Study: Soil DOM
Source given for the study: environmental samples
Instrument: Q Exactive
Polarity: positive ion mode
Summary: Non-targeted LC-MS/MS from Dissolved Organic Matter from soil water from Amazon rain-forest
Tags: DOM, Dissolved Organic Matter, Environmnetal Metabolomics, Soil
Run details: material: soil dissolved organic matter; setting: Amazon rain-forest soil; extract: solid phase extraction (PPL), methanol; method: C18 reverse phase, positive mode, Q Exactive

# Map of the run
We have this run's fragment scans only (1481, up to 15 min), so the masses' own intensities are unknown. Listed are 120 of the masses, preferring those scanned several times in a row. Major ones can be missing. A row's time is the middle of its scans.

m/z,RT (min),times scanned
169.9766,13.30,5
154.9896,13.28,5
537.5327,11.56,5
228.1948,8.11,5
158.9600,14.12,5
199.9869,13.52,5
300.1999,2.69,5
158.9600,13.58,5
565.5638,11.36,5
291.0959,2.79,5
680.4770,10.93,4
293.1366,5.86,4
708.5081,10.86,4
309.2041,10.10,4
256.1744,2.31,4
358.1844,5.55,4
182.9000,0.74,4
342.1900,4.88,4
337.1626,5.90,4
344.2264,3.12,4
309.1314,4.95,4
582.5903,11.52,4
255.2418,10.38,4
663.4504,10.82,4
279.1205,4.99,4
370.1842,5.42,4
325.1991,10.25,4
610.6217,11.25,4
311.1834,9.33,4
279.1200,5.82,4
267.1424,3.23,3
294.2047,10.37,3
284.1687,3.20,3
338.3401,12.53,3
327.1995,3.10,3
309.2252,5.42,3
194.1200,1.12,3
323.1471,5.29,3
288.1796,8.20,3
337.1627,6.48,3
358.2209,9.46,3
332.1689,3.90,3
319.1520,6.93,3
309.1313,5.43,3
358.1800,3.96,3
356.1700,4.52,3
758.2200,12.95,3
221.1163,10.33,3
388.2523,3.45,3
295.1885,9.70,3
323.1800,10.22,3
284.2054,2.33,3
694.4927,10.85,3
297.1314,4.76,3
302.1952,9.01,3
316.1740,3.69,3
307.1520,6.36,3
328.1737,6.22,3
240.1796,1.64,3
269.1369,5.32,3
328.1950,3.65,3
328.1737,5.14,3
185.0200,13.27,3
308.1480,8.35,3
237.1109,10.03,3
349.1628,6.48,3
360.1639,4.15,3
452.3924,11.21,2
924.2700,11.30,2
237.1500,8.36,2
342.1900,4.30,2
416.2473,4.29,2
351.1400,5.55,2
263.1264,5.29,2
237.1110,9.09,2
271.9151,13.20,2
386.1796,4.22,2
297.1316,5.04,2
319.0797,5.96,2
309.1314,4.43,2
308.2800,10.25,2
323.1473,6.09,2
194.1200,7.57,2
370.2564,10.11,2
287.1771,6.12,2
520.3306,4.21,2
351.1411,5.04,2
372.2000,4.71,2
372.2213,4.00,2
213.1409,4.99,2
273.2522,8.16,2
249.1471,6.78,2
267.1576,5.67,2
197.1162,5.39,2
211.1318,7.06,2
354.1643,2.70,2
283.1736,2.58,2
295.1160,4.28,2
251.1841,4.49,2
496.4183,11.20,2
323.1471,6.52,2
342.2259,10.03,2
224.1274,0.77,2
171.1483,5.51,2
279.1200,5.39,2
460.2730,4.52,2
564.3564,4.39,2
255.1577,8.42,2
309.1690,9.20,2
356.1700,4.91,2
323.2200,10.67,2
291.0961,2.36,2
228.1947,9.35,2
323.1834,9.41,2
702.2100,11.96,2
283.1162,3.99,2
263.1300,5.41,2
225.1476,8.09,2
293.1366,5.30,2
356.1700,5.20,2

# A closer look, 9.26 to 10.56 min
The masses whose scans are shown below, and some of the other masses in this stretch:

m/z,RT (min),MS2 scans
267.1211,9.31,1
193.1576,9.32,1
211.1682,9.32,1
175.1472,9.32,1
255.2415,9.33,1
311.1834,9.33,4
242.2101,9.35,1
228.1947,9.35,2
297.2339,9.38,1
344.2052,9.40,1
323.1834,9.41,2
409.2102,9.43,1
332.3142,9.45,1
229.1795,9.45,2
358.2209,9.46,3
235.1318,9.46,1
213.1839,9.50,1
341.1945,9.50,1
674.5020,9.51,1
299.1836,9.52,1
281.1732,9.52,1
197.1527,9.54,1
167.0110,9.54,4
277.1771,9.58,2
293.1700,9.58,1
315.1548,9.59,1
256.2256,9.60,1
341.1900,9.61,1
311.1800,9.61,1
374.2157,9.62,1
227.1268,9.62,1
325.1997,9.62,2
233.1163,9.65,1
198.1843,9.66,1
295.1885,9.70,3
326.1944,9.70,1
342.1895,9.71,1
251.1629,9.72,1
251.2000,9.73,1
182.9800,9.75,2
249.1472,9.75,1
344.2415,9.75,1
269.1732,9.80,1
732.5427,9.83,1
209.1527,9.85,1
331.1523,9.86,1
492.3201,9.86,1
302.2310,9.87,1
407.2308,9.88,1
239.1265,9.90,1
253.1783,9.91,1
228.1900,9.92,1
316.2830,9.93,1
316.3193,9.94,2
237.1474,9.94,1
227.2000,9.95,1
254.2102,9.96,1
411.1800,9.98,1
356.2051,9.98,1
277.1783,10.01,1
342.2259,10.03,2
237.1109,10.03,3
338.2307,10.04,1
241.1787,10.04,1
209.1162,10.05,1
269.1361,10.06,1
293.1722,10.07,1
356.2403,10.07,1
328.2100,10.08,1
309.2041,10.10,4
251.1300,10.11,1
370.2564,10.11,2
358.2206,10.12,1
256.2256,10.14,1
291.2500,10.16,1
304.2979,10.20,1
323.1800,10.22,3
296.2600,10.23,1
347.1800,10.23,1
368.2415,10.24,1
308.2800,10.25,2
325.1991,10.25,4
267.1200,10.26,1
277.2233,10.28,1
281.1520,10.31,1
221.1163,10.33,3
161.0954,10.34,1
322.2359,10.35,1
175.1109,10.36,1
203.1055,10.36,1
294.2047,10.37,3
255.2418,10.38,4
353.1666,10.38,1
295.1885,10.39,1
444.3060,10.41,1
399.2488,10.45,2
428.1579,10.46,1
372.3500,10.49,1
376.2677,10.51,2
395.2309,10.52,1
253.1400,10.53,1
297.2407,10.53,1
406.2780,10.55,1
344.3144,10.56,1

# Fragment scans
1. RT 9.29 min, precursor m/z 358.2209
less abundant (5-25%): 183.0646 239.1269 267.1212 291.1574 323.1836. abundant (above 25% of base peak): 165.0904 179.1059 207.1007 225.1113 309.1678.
Likely formula C18H28O6 ([M+NH4]+, ion C18H32NO6+).
Assigned peaks:
  m/z 165.0904 C10H13O2+ loss of C8H19NO4
  m/z 179.1059 C11H15O2+ loss of C7H17NO4
  m/z 183.0646 C9H11O4+ loss of C9H21NO2
  m/z 225.1113 C12H17O4+ loss of C6H15NO2
  m/z 239.1269 C13H19O4+ loss of C5H13NO2
  m/z 291.1574 C17H23O4+
  m/z 309.1678 C17H25O5+
  m/z 323.1836 C18H27O5+ loss of H2O + NH3

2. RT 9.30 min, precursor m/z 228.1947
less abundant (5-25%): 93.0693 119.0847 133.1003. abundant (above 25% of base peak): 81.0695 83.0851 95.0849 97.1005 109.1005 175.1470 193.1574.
Ion formula C13H26NO2+; adduct and structure open. Likely class: Fatty Acyls.
Assigned peaks:
  m/z 81.0695 C6H9+ loss of C7H17NO2
  m/z 83.0851 C6H11+ loss of C7H15NO2
  m/z 93.0693 C7H9+
  m/z 95.0849 C7H11+ loss of C6H15NO2
  m/z 97.1005 C7H13+ loss of C6H13NO2
  m/z 109.1005 C8H13+ loss of C5H13NO2
  m/z 119.0847 C9H11+
  m/z 133.1003 C10H13+
  m/z 175.1470 C13H19+ loss of 2 H2O + NH3
  m/z 193.1574 C13H21O+ loss of H2O + NH3

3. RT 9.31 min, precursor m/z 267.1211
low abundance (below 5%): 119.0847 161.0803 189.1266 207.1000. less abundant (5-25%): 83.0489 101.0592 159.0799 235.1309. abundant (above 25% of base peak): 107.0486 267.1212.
Ion formula C14H19O5+; adduct and structure open.
Assigned peaks:
  m/z 83.0489 C5H7O+ loss of C9H12O4
  m/z 101.0592 C5H9O2+ loss of C9H10O3
  m/z 107.0486 C7H7O+ loss of C7H12O4
  m/z 159.0799 C11H11O+ loss of C3H8O4
  m/z 267.1212 precursor

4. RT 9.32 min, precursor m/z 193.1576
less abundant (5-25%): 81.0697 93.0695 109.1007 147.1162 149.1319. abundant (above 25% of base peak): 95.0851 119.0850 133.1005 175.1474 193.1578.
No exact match. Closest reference: FA 14:1 ([M+H-H2O]+ 209.1900), shifted by -16.0313 (-CH4). 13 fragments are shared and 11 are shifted. Ion formula C13H21O+. Treat the relationship as a lead only.
Assigned peaks:
  m/z 81.0697 C6H9+ loss of C7H12O
  m/z 93.0695 C7H9+ loss of C6H12O
  m/z 95.0851 C7H11+ loss of C6H10O
  m/z 109.1007 C8H13+ loss of C5H8O
  m/z 119.0850 C9H11+ loss of C4H10O
  m/z 133.1005 C10H13+ loss of C3H8O
  m/z 147.1162 C11H15+ loss of C2H6O
  m/z 149.1319 C11H17+ loss of C2H4O
  m/z 175.1474 C13H19+ loss of H2O
  m/z 193.1578 precursor

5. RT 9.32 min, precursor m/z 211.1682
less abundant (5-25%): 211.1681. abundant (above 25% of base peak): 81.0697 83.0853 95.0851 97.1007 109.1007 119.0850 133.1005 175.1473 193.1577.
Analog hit: 3-hydroxylauric acid | CCCCCCCCCC(O)CC(=O)O | [M+H-H2O]+ | delta +12.0000 | +C. 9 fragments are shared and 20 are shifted. Ion formula C13H23O2+. Treat the relationship as a lead only.
Assigned peaks:
  m/z 81.0697 C6H9+ loss of C7H14O2
  m/z 83.0853 C6H11+ loss of C7H12O2
  m/z 95.0851 C7H11+ loss of C6H12O2
  m/z 97.1007 C7H13+ loss of C6H10O2
  m/z 109.1007 C8H13+ loss of C5H10O2
  m/z 133.1005 C10H13+
  m/z 175.1473 C13H19+ loss of 2 H2O
  m/z 193.1577 C13H21O+ loss of H2O
  m/z 211.1681 precursor

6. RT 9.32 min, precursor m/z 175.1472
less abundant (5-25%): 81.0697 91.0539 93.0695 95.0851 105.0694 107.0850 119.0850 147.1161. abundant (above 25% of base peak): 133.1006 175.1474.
Ion formula C13H19+; adduct and structure open.
Assigned peaks:
  m/z 81.0697 C6H9+ loss of C7H10
  m/z 91.0539 C7H7+ loss of C6H12
  m/z 93.0695 C7H9+ loss of C6H10
  m/z 95.0851 C7H11+ loss of C6H8
  m/z 105.0694 C8H9+ loss of C5H10
  m/z 107.0850 C8H11+ loss of C5H8
  m/z 119.0850 C9H11+ loss of C4H8
  m/z 133.1006 C10H13+ loss of C3H6
  m/z 147.1161 C11H15+ loss of C2H4
  m/z 175.1474 precursor

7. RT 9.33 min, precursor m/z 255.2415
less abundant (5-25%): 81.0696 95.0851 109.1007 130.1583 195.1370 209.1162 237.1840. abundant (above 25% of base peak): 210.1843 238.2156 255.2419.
Ion formula C15H31N2O+; adduct and structure open.
Assigned peaks:
  m/z 81.0696 C6H9+ loss of C9H22N2O
  m/z 95.0851 C7H11+ loss of C8H20N2O
  m/z 109.1007 C8H13+ loss of C7H18N2O
  m/z 130.1583 C8H20N+ loss of C7H11NO
  m/z 210.1843 C13H24NO+ loss of C2H7N
  m/z 238.2156 C15H28NO+ loss of NH3
  m/z 255.2419 precursor

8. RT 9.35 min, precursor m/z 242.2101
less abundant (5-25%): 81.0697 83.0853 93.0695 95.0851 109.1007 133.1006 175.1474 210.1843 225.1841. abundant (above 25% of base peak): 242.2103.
Ion formula C14H28NO2+; adduct and structure open.
Assigned peaks:
  m/z 81.0697 C6H9+ loss of C8H19NO2
  m/z 83.0853 C6H11+ loss of C8H17NO2
  m/z 93.0695 C7H9+
  m/z 95.0851 C7H11+ loss of C7H17NO2
  m/z 109.1007 C8H13+ loss of C6H15NO2
  m/z 133.1006 C10H13+
  m/z 175.1474 C13H19+
  m/z 210.1843 C13H24NO+ loss of CH4O
  m/z 225.1841 C14H25O2+ loss of NH3
  m/z 242.2103 precursor

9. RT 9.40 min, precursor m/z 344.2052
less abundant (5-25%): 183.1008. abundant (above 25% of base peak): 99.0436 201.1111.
Ion formula C17H30NO6+; adduct and structure open.
Assigned peaks:
  m/z 99.0436 C5H7O2+
  m/z 183.1008 C10H15O3+ loss of C7H15NO3
  m/z 201.1111 C10H17O4+ loss of C7H13NO2

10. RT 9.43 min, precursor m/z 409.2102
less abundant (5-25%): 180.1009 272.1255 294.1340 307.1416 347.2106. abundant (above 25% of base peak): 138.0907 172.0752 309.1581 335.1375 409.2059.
Formula candidates: C24H29N2O4+ 0.84. Top candidate: [M+H]+ of C24H28N2O4. Under C24H29N2O4+: assigned ions: 347.2106 C23H27N2O+, 335.1375 C20H19N2O3+, 309.1581 C19H21N2O2+, 307.1416 C19H19N2O2+, 180.1009 C10H14NO2+, 172.0752 C11H10NO+, 138.0907 C8H12NO+.

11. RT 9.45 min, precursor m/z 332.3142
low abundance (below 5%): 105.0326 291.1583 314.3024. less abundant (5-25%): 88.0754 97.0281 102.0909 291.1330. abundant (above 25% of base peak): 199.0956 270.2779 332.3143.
Best ion formula, uncertain: C19H42NO3+.

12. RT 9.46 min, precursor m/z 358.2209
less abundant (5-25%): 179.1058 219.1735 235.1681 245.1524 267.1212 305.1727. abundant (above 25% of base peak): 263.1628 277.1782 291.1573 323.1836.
Likely formula C18H28O6 ([M+NH4]+, ion C18H32NO6+).
Assigned peaks:
  m/z 179.1058 C11H15O2+ loss of C7H17NO4
  m/z 219.1735 C15H23O+ loss of C3H9NO5
  m/z 235.1681 C15H23O2+ loss of C3H9NO4
  m/z 245.1524 C16H21O2+
  m/z 263.1628 C16H23O3+
  m/z 277.1782 C17H25O3+
  m/z 291.1573 C17H23O4+
  m/z 305.1727 C18H25O4+ loss of 2 H2O + NH3
  m/z 323.1836 C18H27O5+ loss of H2O + NH3

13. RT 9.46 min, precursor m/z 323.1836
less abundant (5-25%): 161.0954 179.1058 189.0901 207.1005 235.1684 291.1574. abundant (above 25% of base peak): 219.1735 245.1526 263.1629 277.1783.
Comes out with scan 1, and the two masses fit one molecule, C18H28O6, as [M+NH4]+ there and [M+H-H2O]+ here. The ion is then C18H27O5+.
Assigned peaks:
  m/z 161.0954 C11H13O+ loss of C7H14O4
  m/z 179.1058 C11H15O2+ loss of C7H12O3
  m/z 189.0901 C12H13O2+ loss of C6H14O3
  m/z 207.1005 C12H15O3+ loss of C6H12O2
  m/z 219.1735 C15H23O+ loss of C3H4O4
  m/z 235.1684 C15H23O2+ loss of C3H4O3
  m/z 245.1526 C16H21O2+ loss of C2H6O3
  m/z 263.1629 C16H23O3+ loss of C2H4O2
  m/z 277.1783 C17H25O3+ loss of CH2O2
  m/z 291.1574 C17H23O4+ loss of CH4O

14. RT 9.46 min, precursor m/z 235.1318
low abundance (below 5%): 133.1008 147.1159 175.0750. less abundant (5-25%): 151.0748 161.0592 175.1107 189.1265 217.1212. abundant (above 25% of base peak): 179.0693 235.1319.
Ion formula C14H19O3+; adduct and structure open.
Assigned peaks:
  m/z 133.1008 C10H13+ loss of C4H6O3
  m/z 147.1159 C11H15+ loss of C3H4O3
  m/z 151.0748 C9H11O2+ loss of C5H8O
  m/z 161.0592 C10H9O2+ loss of C4H10O
  m/z 175.0750 C11H11O2+ loss of C3H8O
  m/z 175.1107 C12H15O+ loss of C2H4O2
  m/z 179.0693 C10H11O3+ loss of C4H8
  m/z 189.1265 C13H17O+ loss of CH2O2
  m/z 217.1212 C14H17O2+ loss of H2O
  m/z 235.1319 precursor

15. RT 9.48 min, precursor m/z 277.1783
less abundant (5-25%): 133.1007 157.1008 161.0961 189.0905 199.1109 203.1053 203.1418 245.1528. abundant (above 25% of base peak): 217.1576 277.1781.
Ion formula C17H25O3+; adduct and structure open.
Assigned peaks:
  m/z 133.1007 C10H13+ loss of C7H12O3
  m/z 157.1008 C12H13+ loss of C5H12O3
  m/z 161.0961 C11H13O+ loss of C6H12O2
  m/z 189.0905 C12H13O2+ loss of C5H12O
  m/z 199.1109 C14H15O+
  m/z 203.1053 C13H15O2+ loss of C4H10O
  m/z 203.1418 C14H19O+ loss of C3H6O2
  m/z 217.1576 C15H21O+ loss of C2H4O2
  m/z 245.1528 C16H21O2+ loss of CH4O
  m/z 277.1781 precursor
Ranked candidates for C17H24O3 [M+H]+:
  C=C1C(=O)CC2(C)C3CCC(C(=O)OC)C12CC3(C)C, p=17%
  something else, p=83%

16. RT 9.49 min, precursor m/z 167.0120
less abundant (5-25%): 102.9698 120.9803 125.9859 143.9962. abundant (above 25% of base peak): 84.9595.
Reads as inorganic or metal-containing ion.

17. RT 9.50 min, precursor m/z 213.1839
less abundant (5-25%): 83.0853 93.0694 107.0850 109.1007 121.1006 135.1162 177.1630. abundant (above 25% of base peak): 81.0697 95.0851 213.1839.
Likely formula C13H24O2 ([M+H]+, ion C13H25O2+).
Assigned peaks:
  m/z 81.0697 C6H9+ loss of C7H16O2
  m/z 83.0853 C6H11+ loss of C7H14O2
  m/z 93.0694 C7H9+
  m/z 95.0851 C7H11+ loss of C6H14O2
  m/z 107.0850 C8H11+
  m/z 109.1007 C8H13+ loss of C5H12O2
  m/z 135.1162 C10H15+
  m/z 177.1630 C13H21+ loss of 2 H2O
  m/z 213.1839 precursor

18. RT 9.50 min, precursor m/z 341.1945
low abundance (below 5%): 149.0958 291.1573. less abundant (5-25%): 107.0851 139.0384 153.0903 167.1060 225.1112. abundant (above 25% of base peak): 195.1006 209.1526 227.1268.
Ion formula C18H29O6+; adduct and structure open.
Assigned peaks:
  m/z 107.0851 C8H11+
  m/z 139.0384 C7H7O3+
  m/z 153.0903 C9H13O2+ loss of C9H16O4
  m/z 167.1060 C10H15O2+ loss of C8H14O4
  m/z 195.1006 C11H15O3+ loss of C7H14O3
  m/z 209.1526 C13H21O2+ loss of C5H8O4
  m/z 225.1112 C12H17O4+ loss of C6H12O2
  m/z 227.1268 C12H19O4+ loss of C6H10O2

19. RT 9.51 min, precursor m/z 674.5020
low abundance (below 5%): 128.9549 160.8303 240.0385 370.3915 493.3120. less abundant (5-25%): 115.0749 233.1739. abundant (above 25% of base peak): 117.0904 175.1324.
[M+NH4]+ of C33H68O12; best candidate, uncertain: PPG (11), CC(O)COC(C)COC(C)COC(C)COC(C)COC(C)COC(C)COC(C)COC(C)COC(C)COC(C)CO. Likely class: Organooxygen compounds.
Assigned peaks:
  m/z 115.0749 C6H11O2+
  m/z 117.0904 C6H13O2+
  m/z 175.1324 C9H19O3+
  m/z 233.1739 C12H25O4+
Ranked candidates for C33H68O12 [M+NH4]+:
  PPG (11), CC(O)COC(C)COC(C)COC(C)COC(C)COC(C)COC(C)COC(C)COC(C)COC(C)COC(C)CO, p=70%
  something else, p=30%

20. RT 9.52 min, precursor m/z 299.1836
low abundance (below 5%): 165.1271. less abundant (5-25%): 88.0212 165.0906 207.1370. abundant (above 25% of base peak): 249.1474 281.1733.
Ion formula C16H27O5+; adduct and structure open.
Assigned peaks:
  m/z 165.0906 C10H13O2+ loss of C6H14O3
  m/z 165.1271 C11H17O+ loss of C5H10O4
  m/z 207.1370 C13H19O2+ loss of C3H8O3
  m/z 249.1474 C15H21O3+
  m/z 281.1733 C16H25O4+ loss of H2O

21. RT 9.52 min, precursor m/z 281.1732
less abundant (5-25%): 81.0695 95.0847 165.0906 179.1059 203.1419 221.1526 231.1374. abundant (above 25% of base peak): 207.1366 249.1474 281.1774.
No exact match. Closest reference: Methyl jasmonate, CCC=CCC1C(=O)CCC1CC(=O)OC ([M+H]+ 225.1485), shifted by +56.0262 (+C3H4O). 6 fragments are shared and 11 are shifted. Ion C16H25O4+, neutral C16H24O4. The formula is firmer than the structure.
Assigned peaks:
  m/z 81.0695 C6H9+
  m/z 95.0847 C7H11+ loss of C9H14O4
  m/z 165.0906 C10H13O2+ loss of C6H12O2
  m/z 179.1059 C11H15O2+ loss of C5H10O2
  m/z 203.1419 C14H19O+ loss of C2H6O3
  m/z 207.1366 C13H19O2+ loss of C3H6O2
  m/z 221.1526 C14H21O2+ loss of C2H4O2
  m/z 231.1374 C15H19O2+
  m/z 249.1474 C15H21O3+ loss of CH4O

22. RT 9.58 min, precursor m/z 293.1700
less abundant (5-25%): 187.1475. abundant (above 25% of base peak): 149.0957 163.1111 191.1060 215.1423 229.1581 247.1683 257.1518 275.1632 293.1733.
Unassigned.

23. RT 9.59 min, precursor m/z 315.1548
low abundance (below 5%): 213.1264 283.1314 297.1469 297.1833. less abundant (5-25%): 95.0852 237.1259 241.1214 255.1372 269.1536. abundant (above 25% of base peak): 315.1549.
Best ion formula, uncertain: C17H24NaO4+.
Assigned peaks:
  m/z 95.0852 C7H11+
  m/z 213.1264 C15H17O+
  m/z 237.1259 C17H17O+
  m/z 241.1214 C16H17O2+
  m/z 255.1372 C17H19O2+
  m/z 315.1549 precursor

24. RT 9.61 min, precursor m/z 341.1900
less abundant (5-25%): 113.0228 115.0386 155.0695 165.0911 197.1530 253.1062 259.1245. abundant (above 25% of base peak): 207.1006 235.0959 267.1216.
Fragments with one fitting formula: 155.0695 C8H11O3+, 115.0386 C5H7O3+, 113.0228 C5H5O3+.

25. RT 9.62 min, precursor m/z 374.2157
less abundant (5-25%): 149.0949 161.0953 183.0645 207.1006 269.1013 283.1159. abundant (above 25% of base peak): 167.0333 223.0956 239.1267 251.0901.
Likely formula C18H28O7 ([M+NH4]+, ion C18H32NO7+). Some main peaks are unassigned, so the spectrum may be mixed.

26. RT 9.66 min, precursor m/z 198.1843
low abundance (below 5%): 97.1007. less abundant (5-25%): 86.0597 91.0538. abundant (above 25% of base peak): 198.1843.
A weak lead: FA 11:1 amide of methylamine, C12H23NO, [M+H]+.
Assigned peaks:
  m/z 86.0597 C4H8NO+ loss of C8H16
  m/z 91.0538 C7H7+
  m/z 97.1007 C7H13+ loss of C5H11NO
  m/z 198.1843 precursor

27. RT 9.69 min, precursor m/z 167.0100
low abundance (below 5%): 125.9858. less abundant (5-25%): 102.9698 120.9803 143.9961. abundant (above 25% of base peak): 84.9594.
Reads as calcium adduct ion (CaC3H8N2O2Na+).

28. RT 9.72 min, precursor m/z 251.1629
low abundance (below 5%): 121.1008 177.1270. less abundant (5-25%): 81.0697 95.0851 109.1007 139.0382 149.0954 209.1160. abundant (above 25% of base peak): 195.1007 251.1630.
Likely formula C15H22O3 ([M+H]+, ion C15H23O3+). This scan alone may not settle the call.
Assigned peaks:
  m/z 81.0697 C6H9+ loss of C9H14O3
  m/z 95.0851 C7H11+ loss of C8H12O3
  m/z 109.1007 C8H13+ loss of C7H10O3
  m/z 121.1008 C9H13+ loss of C6H10O3
  m/z 139.0382 C7H7O3+ loss of C8H16
  m/z 149.0954 C10H13O+ loss of C5H10O2
  m/z 177.1270 C12H17O+ loss of C3H6O2
  m/z 195.1007 C11H15O3+ loss of C4H8
  m/z 209.1160 C12H17O3+ loss of C3H6
  m/z 251.1630 precursor

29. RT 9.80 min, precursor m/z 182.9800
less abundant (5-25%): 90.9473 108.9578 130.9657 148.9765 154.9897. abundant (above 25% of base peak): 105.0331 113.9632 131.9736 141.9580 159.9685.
Reads as inorganic or metal-containing ion.

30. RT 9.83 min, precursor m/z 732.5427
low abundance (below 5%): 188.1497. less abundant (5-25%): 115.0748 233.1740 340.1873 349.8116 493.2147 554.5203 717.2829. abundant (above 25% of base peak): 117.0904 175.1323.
Likely PPG (12), CC(O)COC(C)COC(C)COC(C)COC(C)COC(C)COC(C)COC(C)COC(C)COC(C)COC(C)COC(C)CO (C36H74O13, [M+NH4]+). Likely class: Organooxygen compounds.
Assigned peaks:
  m/z 115.0748 C6H11O2+
  m/z 117.0904 C6H13O2+
  m/z 175.1323 C9H19O3+
  m/z 233.1740 C12H25O4+
Ranked candidates for C36H74O13 [M+NH4]+:
  PPG (12), CC(O)COC(C)COC(C)COC(C)COC(C)COC(C)COC(C)COC(C)COC(C)COC(C)COC(C)COC(C)CO, p=87%
  something else, p=13%

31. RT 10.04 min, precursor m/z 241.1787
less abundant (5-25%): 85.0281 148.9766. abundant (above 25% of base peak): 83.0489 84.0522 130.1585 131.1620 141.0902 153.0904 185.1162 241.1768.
Best ion formula, uncertain: C14H25O3+.
Assigned peaks:
  m/z 83.0489 C5H7O+ loss of C9H18O2
  m/z 85.0281 C4H5O2+ loss of C10H20O
  m/z 141.0902 C8H13O2+ loss of C6H12O
  m/z 153.0904 C9H13O2+ loss of C5H12O
  m/z 185.1162 C10H17O3+ loss of C4H8
  m/z 241.1768 precursor

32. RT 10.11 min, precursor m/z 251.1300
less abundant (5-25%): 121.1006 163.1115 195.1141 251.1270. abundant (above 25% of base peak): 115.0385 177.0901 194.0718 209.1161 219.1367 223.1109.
Fragments with one fitting formula: 121.1006 C9H13+.

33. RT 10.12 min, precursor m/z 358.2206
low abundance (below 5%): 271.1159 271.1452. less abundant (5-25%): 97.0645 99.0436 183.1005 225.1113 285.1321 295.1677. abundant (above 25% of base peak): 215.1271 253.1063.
Best ion formula, uncertain: C18H32NO6+.
Assigned peaks:
  m/z 97.0645 C6H9O+
  m/z 99.0436 C5H7O2+
  m/z 183.1005 C10H15O3+ loss of C8H17NO3
  m/z 215.1271 C11H19O4+ loss of C7H13NO2
  m/z 225.1113 C12H17O4+ loss of C6H15NO2
  m/z 285.1321 C14H21O6+ loss of C4H11N

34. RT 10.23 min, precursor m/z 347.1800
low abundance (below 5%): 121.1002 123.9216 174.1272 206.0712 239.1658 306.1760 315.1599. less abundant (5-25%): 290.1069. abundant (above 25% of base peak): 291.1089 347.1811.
Fragments with one fitting formula: 174.1272 C12H16N+, 121.1002 C9H13+.

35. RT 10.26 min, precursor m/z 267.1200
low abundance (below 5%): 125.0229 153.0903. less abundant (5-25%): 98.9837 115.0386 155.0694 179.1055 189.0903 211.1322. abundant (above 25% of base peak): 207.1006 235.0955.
Likely formula C14H18O5 ([M+H]+, ion C14H19O5+).
Assigned peaks:
  m/z 115.0386 C5H7O3+ loss of C9H12O2
  m/z 125.0229 C6H5O3+ loss of C8H14O2
  m/z 155.0694 C8H11O3+ loss of C6H8O2
  m/z 179.1055 C11H15O2+ loss of C3H4O3
  m/z 189.0903 C12H13O2+ loss of C2H6O3
  m/z 207.1006 C12H15O3+ loss of C2H4O2
  m/z 211.1322 C12H19O3+ loss of C2O2
  m/z 235.0955 C13H15O4+ loss of CH4O

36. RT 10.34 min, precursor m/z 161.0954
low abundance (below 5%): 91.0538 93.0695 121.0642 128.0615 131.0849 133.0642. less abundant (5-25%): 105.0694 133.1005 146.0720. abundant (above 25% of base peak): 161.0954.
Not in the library, but it fragments like 4-Phenyl-3-buten-2-one (CC(=O)C=Cc1ccccc1) offset by +14.0157 = +CH2. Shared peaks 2, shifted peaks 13. That gives C11H12O ([M+H]+). Likely change: one more CH2 (methylated form or homolog). The scaffold is a hypothesis.
Assigned peaks:
  m/z 91.0538 C7H7+ loss of C4H6O
  m/z 93.0695 C7H9+ loss of C4H4O
  m/z 105.0694 C8H9+ loss of C3H4O
  m/z 121.0642 C8H9O+ loss of C3H4
  m/z 131.0849 C10H11+ loss of CH2O
  m/z 133.1005 C10H13+ loss of CO
  m/z 146.0720 C10H10O+•
  m/z 161.0954 precursor

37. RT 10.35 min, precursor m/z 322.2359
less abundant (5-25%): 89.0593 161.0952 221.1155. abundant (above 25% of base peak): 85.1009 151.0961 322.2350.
Ion formula C19H32NO3+; adduct and structure open.
Assigned peaks:
  m/z 85.1009 C6H13+
  m/z 161.0952 C11H13O+ loss of C8H19NO2
  m/z 221.1155 C13H17O3+ loss of C6H15N
  m/z 322.2350 precursor

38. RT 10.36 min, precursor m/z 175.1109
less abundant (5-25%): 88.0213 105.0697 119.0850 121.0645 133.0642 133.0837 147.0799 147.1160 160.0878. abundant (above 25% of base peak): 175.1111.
Ion formula C12H15O+; adduct and structure open.
Assigned peaks:
  m/z 105.0697 C8H9+ loss of C4H6O
  m/z 119.0850 C9H11+ loss of C3H4O
  m/z 121.0645 C8H9O+ loss of C4H6
  m/z 133.0642 C9H9O+ loss of C3H6
  m/z 147.0799 C10H11O+ loss of C2H4
  m/z 147.1160 C11H15+ loss of CO
  m/z 160.0878 C11H12O+•
  m/z 175.1111 precursor

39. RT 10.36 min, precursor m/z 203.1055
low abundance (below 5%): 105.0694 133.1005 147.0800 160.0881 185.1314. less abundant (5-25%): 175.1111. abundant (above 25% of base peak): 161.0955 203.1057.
Ion formula C13H15O2+; adduct and structure open.
Assigned peaks:
  m/z 161.0955 C11H13O+ loss of C2H2O
  m/z 175.1111 C12H15O+ loss of CO
  m/z 203.1057 precursor

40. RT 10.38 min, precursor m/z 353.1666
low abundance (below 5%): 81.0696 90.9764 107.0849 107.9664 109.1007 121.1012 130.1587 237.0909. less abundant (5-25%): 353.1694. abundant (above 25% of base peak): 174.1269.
Best ion formula, uncertain: C21H25N2OS+.
Assigned peaks:
  m/z 174.1269 C12H16N+ loss of C9H9NOS
  m/z 353.1694 precursor

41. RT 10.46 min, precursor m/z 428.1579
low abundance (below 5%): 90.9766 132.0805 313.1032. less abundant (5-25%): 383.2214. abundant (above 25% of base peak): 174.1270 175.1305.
Fragments with one fitting formula: 174.1270 C12H16N+. Formula candidates: C25H22N3O4+ 0.44.

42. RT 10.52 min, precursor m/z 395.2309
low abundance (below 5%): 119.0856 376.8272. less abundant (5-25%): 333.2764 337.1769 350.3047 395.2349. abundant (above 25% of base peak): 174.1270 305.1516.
Ion formula C24H31N2O3+; adduct and structure open.
Assigned peaks:
  m/z 174.1270 C12H16N+
  m/z 305.1516 C21H21O2+ loss of C3H10N2O
  m/z 395.2349 precursor

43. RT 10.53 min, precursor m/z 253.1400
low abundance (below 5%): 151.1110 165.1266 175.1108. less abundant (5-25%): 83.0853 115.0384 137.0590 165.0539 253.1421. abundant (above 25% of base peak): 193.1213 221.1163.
Fragments with one fitting formula: 115.0384 C5H7O3+, 83.0853 C6H11+.

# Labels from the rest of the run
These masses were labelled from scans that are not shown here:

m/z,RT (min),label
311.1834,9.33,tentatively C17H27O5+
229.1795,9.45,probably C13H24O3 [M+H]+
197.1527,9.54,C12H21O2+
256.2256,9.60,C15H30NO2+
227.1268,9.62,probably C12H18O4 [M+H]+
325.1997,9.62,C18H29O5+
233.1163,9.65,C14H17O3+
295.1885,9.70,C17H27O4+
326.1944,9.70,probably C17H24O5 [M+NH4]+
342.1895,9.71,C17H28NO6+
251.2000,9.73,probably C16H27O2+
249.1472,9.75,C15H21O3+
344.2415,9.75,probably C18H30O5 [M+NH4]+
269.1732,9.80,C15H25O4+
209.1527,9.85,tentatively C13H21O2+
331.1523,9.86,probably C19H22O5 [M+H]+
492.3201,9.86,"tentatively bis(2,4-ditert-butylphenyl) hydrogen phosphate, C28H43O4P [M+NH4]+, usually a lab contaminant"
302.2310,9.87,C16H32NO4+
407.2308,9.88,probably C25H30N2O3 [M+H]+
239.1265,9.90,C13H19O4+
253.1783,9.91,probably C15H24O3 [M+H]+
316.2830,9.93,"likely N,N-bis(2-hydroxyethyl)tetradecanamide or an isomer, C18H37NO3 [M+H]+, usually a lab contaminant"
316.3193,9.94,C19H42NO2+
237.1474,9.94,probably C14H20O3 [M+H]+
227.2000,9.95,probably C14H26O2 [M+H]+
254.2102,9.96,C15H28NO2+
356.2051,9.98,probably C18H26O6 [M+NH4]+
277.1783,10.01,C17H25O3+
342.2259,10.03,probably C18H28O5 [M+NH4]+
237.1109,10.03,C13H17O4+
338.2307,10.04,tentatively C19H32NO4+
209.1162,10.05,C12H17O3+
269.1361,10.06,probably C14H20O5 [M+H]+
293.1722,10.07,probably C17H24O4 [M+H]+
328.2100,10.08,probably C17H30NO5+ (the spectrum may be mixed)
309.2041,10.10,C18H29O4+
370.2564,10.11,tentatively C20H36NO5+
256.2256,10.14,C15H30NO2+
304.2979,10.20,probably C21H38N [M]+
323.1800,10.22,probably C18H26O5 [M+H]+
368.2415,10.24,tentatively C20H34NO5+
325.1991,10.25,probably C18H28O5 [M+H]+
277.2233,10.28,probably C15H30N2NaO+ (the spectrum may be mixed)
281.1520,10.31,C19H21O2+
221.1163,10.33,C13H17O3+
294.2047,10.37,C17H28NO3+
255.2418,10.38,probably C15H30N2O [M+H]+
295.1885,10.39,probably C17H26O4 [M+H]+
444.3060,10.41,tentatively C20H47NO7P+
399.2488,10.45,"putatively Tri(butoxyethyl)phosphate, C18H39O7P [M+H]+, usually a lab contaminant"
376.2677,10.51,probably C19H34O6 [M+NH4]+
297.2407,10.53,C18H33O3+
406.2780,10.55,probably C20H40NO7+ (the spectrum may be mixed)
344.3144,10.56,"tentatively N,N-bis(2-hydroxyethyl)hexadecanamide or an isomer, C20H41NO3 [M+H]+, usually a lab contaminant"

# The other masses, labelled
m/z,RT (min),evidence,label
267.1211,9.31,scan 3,C14H19O5+
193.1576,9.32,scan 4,C13H21O+
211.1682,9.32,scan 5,C13H23O2+
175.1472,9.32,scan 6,C13H19+
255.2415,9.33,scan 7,C15H31N2O+
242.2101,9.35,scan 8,C14H28NO2+
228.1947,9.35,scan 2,C13H26NO2+
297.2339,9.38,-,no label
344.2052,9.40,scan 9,C17H30NO6+
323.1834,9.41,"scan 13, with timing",probably [M+H-H2O]+ of the molecule that gives 358.2209 (C18H28O6)
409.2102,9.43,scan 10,no label
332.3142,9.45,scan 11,tentatively C19H42NO3+
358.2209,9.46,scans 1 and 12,probably C18H28O6 [M+NH4]+
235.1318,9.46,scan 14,C14H19O3+
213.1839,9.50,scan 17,probably C13H24O2 [M+H]+
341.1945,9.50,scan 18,C18H29O6+
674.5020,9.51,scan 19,"tentatively PPG (11), C33H68O12 [M+NH4]+, usually a lab contaminant"
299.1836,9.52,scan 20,C16H27O5+
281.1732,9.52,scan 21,probably C16H24O4 [M+H]+
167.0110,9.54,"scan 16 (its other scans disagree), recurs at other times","probably an inorganic or metal-containing ion (perhaps background, or a peak's tail)"
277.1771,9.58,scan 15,C17H25O3+
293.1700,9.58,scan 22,no label
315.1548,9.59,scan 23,tentatively C17H24NaO4+
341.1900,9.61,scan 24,no label
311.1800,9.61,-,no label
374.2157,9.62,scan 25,probably C18H28O7 [M+NH4]+ (the spectrum may be mixed)
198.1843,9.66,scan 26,"tentatively FA 11:1 amide of methylamine, C12H23NO [M+H]+"
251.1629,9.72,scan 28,probably C15H22O3 [M+H]+
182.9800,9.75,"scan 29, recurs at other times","probably an inorganic or metal-containing ion (perhaps background, or a peak's tail)"
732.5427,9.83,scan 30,"likely PPG (12), C36H74O13 [M+NH4]+, usually a lab contaminant"
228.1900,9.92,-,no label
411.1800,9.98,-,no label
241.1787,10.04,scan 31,tentatively C14H25O3+
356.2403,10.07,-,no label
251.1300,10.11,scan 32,no label
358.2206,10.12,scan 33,tentatively C18H32NO6+
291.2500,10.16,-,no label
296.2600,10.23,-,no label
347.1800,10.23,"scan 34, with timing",probably [M+Na]+ of the molecule that gives 325.1991 (C18H28O5)
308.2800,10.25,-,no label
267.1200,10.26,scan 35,probably C14H18O5 [M+H]+
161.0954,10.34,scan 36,probably C11H12O [M+H]+
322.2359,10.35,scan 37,C19H32NO3+
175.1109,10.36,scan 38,C12H15O+
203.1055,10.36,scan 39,C13H15O2+
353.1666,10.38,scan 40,tentatively C21H25N2OS+
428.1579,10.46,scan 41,no label
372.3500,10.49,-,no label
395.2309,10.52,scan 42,C24H31N2O3+
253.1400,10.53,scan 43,no label

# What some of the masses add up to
- At 9.46 min, 2 masses probably come from one molecule, C18H28O6: 358.2209 [M+NH4]+ and 323.1834 [M+H-H2O]+.
- At 10.25 min, 2 masses probably come from one molecule, C18H28O5: 325.1991 [M+H]+ and 347.1800 [M+Na]+.